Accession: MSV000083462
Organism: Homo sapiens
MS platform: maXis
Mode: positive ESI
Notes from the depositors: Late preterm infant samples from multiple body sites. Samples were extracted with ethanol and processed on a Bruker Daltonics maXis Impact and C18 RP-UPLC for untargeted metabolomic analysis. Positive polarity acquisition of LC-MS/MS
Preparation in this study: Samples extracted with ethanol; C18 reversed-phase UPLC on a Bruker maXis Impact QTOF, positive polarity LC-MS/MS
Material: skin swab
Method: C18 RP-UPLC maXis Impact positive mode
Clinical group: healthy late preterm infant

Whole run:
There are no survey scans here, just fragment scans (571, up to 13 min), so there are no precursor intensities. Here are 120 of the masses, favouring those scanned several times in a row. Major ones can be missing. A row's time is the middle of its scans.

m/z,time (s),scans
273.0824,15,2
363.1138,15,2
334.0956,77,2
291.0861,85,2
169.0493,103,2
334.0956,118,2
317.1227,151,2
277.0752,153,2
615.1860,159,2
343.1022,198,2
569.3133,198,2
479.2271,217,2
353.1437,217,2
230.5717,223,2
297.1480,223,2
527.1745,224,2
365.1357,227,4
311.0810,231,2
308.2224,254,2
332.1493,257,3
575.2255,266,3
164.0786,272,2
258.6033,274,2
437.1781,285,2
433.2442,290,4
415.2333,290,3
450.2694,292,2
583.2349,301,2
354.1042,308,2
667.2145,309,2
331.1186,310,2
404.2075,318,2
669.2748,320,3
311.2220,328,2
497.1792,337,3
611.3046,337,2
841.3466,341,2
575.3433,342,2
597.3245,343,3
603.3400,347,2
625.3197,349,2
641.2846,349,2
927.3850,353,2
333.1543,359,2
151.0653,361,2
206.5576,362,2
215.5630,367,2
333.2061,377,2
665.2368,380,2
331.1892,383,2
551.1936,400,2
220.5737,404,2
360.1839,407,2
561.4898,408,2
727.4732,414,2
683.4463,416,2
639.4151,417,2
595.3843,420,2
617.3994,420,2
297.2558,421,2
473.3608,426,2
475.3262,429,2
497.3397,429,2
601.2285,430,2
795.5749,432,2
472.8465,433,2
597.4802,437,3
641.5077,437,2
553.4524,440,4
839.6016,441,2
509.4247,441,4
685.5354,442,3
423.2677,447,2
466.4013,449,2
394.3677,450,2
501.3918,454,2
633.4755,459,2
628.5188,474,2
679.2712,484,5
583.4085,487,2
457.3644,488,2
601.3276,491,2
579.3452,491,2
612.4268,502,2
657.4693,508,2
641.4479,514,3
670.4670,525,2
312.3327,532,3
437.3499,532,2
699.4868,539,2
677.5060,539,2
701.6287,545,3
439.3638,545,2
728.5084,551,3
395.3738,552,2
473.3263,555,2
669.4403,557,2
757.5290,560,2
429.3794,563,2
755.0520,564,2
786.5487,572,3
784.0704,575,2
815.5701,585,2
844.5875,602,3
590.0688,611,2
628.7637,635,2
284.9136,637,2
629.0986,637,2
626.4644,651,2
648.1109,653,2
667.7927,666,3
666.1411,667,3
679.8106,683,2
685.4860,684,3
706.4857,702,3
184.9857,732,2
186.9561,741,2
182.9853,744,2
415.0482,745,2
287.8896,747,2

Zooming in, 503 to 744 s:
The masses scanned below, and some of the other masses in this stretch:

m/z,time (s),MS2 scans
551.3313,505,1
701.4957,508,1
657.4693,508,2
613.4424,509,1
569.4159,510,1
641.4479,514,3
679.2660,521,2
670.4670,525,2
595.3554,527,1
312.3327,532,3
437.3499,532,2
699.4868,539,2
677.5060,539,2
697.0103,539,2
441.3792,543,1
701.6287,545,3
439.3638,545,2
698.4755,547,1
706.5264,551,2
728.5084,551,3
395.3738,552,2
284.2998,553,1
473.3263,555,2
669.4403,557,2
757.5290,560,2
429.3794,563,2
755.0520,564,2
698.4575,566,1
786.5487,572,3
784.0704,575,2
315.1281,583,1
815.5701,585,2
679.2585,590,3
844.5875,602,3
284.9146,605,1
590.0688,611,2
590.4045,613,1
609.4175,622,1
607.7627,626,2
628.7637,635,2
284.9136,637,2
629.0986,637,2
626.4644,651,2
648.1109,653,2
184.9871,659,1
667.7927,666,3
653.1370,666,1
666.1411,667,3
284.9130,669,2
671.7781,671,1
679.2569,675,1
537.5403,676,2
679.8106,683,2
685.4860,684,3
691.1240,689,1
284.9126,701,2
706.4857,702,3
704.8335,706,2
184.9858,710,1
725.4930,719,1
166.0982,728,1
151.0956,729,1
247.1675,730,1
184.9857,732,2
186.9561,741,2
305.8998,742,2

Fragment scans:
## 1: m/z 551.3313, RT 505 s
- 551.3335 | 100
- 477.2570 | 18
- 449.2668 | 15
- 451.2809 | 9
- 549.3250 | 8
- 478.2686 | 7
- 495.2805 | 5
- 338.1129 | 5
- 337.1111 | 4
Ion formula probably C33H44FN2O4+. This scan alone may not settle the call. Estimated probability 0.71.
Annotated peaks:
- m/z 449.2668 C29H37O4+ (C4H7FN2 lost)
- m/z 477.2570 C29H34FN2O3+ (C4H10O lost)
- m/z 551.3335 C33H44FN2O4+ (precursor)
Structure candidates for C33H43FN2O4 [M+H]+, most likely first:
- Cc1nc2c(cc(C3CCC(C)(C)CC3)n2C)c(-c2cc(F)c3c(c2C)CCCO3)c1C(OC(C)(C)C)C(=O)O: 0.27
- something else: 0.73

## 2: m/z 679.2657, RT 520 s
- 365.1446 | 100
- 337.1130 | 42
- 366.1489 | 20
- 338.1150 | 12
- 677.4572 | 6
Tentative formulas, best first: C33H43O15+, score 0.12.

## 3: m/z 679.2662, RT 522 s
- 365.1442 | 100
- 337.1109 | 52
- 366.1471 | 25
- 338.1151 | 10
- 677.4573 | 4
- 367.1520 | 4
Tentative formulas, best first: C33H43O15+, score 0.09.

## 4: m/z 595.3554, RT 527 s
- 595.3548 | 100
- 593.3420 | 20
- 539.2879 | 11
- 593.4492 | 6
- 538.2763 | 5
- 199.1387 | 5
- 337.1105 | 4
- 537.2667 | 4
Ion formula probably C33H52N2NaO4S+. Another ion of the same compound would help confirm this.

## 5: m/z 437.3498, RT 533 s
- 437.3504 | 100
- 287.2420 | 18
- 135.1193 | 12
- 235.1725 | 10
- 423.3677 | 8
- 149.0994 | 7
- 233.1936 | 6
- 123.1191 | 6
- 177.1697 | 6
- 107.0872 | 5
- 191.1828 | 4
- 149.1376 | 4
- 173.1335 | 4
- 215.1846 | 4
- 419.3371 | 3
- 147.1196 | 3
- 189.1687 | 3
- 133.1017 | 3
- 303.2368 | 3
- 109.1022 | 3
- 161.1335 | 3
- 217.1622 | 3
Neutral losses: H2O to 419.3371. Fragments with one fitting formula: 109.1022 C8H13+, 107.0872 C8H11+.

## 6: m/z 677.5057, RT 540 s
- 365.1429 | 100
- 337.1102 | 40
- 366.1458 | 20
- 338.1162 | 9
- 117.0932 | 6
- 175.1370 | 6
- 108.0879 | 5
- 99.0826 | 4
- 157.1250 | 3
Ion formula probably C37H70N2NaO7+. This scan alone may not settle the call.

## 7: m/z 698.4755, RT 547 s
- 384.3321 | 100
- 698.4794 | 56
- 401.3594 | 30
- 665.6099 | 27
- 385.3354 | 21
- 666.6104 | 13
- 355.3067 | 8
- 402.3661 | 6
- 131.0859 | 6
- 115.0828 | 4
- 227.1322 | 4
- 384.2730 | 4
Ion formula probably C38H69NO8P+. This scan alone may not settle the call.

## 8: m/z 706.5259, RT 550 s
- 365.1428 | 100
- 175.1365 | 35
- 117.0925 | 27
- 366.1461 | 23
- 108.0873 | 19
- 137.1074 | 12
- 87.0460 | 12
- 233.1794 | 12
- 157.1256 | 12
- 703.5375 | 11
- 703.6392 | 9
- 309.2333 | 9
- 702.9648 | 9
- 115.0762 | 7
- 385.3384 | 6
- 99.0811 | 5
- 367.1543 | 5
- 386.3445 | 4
Ion formula probably C41H73NO6P+. Another ion of the same compound would help confirm this.

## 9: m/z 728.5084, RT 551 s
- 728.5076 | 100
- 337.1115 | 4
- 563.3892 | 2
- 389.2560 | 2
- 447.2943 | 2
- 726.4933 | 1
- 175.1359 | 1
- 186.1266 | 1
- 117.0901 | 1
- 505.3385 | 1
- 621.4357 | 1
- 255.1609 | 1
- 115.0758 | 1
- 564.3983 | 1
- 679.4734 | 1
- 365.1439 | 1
Tentative formulas, best first: C43H70NO8+, score 0.24.

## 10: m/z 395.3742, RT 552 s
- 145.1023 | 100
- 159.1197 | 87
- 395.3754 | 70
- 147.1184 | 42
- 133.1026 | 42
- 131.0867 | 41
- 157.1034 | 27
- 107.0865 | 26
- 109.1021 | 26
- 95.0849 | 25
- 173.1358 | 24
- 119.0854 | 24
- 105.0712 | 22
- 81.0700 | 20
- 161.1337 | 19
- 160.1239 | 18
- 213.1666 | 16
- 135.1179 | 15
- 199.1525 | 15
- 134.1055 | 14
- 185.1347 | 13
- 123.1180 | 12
Fragments with one fitting formula: 135.1179 C10H15+, 123.1180 C9H15+, 109.1021 C8H13+, 107.0865 C8H11+.

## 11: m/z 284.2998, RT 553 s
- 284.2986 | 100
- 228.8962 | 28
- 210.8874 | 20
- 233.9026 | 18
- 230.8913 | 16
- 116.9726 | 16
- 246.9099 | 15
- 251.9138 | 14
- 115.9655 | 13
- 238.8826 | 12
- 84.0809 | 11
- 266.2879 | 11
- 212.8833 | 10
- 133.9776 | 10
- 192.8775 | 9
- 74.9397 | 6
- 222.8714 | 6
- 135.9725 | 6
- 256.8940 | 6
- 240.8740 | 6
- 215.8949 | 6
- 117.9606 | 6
Reads as inorganic or metal-containing ion. Estimated probability 0.80.

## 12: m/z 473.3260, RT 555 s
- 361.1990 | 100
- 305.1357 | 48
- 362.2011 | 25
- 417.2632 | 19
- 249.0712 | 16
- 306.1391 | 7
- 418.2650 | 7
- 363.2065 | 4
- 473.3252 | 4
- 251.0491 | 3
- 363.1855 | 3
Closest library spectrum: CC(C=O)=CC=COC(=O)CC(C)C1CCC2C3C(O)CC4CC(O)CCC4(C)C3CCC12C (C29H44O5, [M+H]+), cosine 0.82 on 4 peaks; too weak to name it. Neutral losses: C4H8 to 417.2632.

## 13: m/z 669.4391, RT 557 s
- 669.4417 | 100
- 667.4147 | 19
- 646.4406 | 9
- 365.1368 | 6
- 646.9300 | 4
Ion formula probably C35H67NaO8P+. Another ion of the same compound would help confirm this.

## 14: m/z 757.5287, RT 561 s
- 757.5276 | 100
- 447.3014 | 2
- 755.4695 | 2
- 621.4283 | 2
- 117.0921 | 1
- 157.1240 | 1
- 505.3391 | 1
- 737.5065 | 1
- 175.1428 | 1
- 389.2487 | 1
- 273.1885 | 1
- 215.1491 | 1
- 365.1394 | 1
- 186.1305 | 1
Ion formula probably C42H75N2NaO6P+. Another ion of the same compound would help confirm this. Estimated probability 0.85.
Annotated peaks:
- m/z 117.0921 C6H13O2+
- m/z 157.1240 C9H17O2+
- m/z 175.1428 C8H19N2O2+
- m/z 273.1885 C18H25O2+
- m/z 757.5276 C42H75N2NaO6P+ (precursor)

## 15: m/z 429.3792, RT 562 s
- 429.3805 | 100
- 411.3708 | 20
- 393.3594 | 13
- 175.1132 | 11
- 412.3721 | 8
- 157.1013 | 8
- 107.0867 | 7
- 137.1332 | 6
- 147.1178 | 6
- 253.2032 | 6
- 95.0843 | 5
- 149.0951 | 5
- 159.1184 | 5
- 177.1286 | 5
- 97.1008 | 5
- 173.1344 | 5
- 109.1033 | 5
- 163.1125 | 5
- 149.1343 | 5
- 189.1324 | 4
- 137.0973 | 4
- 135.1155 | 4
Tentative formulas, best first: C23H49N4O3+, score 0.13. Neutral losses: H2O to 411.3708, 2 H2O to 393.3594. Fragments with one fitting formula: 149.1343 C11H17+, 109.1033 C8H13+, 107.0867 C8H11+, 97.1008 C7H13+.

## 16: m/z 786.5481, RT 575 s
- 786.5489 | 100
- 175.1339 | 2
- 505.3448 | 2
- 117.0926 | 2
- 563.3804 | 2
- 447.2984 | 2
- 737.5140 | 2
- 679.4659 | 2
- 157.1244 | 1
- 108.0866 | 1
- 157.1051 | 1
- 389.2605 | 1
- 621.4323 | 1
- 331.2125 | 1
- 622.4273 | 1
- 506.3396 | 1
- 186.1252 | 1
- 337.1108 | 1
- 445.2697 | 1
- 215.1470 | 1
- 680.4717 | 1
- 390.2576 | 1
Tentatively the lipid PC O-36:6 (C44H78NO7P, [M+Na]+). Another ion of the same compound would help confirm this. Estimated probability 0.68.
Annotated peaks:
- m/z 117.0926 C6H13O2+
- m/z 157.1244 C9H17O2+
- m/z 175.1339 C9H19O3+
- m/z 186.1252 C11H17NNa+
- m/z 786.5489 C44H78NNaO7P+ (precursor)

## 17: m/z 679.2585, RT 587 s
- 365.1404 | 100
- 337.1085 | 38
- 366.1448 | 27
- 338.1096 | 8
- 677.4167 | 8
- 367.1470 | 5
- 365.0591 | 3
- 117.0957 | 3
Tentative formulas, best first: C33H43O15+, score 0.40.

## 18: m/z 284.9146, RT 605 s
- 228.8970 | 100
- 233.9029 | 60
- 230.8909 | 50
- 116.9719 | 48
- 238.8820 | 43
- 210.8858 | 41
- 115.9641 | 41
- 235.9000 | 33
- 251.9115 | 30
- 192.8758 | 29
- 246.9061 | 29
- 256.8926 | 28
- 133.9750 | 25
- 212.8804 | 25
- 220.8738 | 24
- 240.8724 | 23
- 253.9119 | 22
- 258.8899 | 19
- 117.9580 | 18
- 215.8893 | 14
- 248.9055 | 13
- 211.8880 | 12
Reads as inorganic or metal-containing ion. Estimated probability 0.80.

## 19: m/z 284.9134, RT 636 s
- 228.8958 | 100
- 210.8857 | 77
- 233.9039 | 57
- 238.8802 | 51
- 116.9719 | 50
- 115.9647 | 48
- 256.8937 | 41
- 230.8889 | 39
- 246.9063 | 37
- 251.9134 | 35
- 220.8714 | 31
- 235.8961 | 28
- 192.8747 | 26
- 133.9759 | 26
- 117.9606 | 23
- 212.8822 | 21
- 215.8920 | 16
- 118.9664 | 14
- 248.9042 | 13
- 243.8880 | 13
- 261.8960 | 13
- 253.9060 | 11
Reads as inorganic or metal-containing ion. Estimated probability 0.80.

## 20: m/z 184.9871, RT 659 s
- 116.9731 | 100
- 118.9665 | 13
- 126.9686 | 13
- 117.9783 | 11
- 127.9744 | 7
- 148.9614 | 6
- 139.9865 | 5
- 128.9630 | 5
Reads as inorganic or metal-containing ion. Estimated probability 0.80.

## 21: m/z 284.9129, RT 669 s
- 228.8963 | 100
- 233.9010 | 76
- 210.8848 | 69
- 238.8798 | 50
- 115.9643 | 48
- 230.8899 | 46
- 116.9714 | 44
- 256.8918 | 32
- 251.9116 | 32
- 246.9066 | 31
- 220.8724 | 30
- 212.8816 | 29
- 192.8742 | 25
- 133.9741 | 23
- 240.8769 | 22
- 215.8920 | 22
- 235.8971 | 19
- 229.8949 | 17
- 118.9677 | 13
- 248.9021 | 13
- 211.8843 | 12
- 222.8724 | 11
Reads as inorganic or metal-containing ion. Estimated probability 0.80.

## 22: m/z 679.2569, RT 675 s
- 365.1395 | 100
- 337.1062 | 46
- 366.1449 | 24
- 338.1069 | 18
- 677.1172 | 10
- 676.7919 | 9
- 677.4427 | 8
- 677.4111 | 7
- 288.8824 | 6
Tentative formulas, best first: C33H43O15+, score 0.15.

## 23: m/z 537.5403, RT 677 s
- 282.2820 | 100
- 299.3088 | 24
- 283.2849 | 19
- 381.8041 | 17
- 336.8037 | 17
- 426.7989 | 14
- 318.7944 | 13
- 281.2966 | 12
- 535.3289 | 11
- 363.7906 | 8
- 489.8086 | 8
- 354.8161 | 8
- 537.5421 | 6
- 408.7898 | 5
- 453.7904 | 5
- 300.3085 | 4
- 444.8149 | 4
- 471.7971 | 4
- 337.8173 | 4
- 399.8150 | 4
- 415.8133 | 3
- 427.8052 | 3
Tentatively N-[2-(hexadecanoylamino)ethyl]hexadecanamide, CCCCCCCCCCCCCCCC(=O)NCCNC(=O)CCCCCCCCCCCCCCC or a related isomer (C34H68N2O2, [M+H]+). Estimated probability 0.65. Class: Fatty Acyls.
Annotated peaks:
- m/z 281.2966 C18H37N2+
- m/z 282.2820 C18H36NO+
- m/z 299.3088 C18H39N2O+
- m/z 537.5421 C34H69N2O2+ (precursor)

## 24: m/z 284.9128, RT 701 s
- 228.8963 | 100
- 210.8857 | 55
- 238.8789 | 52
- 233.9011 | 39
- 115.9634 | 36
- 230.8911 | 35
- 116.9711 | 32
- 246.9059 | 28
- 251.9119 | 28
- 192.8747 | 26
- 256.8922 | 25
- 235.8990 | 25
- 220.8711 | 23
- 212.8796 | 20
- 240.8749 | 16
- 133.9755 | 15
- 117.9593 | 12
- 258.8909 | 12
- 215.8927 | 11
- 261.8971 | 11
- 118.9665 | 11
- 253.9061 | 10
Reads as inorganic or metal-containing ion. Estimated probability 0.80.

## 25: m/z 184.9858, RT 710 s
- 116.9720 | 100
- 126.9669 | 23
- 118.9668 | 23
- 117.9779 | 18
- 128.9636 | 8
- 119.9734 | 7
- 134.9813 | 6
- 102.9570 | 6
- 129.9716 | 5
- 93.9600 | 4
Reads as inorganic or metal-containing ion. Estimated probability 0.80.

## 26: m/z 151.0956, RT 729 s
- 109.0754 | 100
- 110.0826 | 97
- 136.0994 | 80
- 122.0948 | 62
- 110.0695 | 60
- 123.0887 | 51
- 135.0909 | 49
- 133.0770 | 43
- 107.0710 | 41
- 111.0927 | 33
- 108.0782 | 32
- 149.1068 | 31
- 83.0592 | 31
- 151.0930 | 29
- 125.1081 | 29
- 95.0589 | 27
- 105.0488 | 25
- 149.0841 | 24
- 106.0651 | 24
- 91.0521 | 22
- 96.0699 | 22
No confident match or formula.

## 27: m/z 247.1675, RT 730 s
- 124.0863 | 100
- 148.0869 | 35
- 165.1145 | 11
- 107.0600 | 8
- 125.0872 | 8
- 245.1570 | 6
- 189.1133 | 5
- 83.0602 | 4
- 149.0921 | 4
Ion formula probably C12H19N6+. Estimated probability 0.74.
Annotated peaks:
- m/z 83.0602 C4H7N2+ (C8H12N4 lost)
- m/z 107.0600 C6H7N2+ (C6H12N4 lost)
- m/z 124.0863 C6H10N3+ (C6H9N3 lost)
- m/z 148.0869 C8H10N3+ (C4H9N3 lost)
- m/z 165.1145 C8H13N4+ (C4H6N2 lost)
- m/z 189.1133 C10H13N4+ (C2H6N2 lost)

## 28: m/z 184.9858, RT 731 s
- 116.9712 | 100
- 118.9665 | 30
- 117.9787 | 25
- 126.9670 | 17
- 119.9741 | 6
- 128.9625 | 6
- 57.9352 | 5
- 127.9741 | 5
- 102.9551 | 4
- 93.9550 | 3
Reads as inorganic or metal-containing ion. Estimated probability 0.80.

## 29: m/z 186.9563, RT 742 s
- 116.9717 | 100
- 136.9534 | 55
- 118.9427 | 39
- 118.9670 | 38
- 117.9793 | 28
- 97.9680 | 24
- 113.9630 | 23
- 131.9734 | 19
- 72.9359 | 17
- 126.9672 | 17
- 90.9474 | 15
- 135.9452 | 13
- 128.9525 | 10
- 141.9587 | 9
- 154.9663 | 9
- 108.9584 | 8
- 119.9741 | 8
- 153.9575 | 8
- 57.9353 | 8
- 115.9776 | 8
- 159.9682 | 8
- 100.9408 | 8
Reads as inorganic or metal-containing ion. Estimated probability 0.80.

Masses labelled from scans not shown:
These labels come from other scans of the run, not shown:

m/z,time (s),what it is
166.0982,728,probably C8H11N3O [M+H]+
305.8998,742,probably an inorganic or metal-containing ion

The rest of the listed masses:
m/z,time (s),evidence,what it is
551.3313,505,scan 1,tentatively C33H44FN2O4+
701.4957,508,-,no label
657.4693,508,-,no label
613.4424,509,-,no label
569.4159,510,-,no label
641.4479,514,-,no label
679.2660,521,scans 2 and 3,no label
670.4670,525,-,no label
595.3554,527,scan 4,tentatively C33H52N2NaO4S+
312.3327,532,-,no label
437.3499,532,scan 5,no label
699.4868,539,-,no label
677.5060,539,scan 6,tentatively C37H70N2NaO7+
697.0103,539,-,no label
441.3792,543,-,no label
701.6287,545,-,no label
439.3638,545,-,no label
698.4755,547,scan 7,tentatively C38H69NO8P+
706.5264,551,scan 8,tentatively C41H73NO6P+
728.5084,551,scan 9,no label
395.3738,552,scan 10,no label
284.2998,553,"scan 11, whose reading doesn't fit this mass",no label
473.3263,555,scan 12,no label
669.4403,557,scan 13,tentatively C35H67NaO8P+
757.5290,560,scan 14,tentatively C42H75N2NaO6P+
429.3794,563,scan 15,no label
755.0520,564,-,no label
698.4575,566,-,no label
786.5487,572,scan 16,"tentatively PC O-36:6, C44H78NO7P [M+Na]+"
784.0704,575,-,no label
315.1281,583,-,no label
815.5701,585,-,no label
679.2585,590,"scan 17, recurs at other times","no label (perhaps background, or a peak's tail)"
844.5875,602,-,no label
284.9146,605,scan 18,probably an inorganic or metal-containing ion
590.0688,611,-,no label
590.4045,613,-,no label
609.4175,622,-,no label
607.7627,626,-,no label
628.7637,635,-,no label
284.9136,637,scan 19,probably an inorganic or metal-containing ion
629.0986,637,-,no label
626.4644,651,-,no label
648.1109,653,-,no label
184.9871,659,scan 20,probably an inorganic or metal-containing ion
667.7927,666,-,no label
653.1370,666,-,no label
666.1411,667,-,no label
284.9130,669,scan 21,probably an inorganic or metal-containing ion
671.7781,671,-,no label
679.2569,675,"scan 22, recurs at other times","no label (perhaps background, or a peak's tail)"
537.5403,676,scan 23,"tentatively N-[2-(hexadecanoylamino)ethyl]hexadecanamide or an isomer, C34H68N2O2 [M+H]+, usually a lab contaminant"
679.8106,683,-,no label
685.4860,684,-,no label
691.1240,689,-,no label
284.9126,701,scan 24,probably an inorganic or metal-containing ion
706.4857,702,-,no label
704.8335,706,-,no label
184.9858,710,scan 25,probably an inorganic or metal-containing ion
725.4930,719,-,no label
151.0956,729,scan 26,no label
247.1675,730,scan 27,tentatively C12H19N6+
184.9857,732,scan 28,probably an inorganic or metal-containing ion
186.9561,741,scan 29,probably an inorganic or metal-containing ion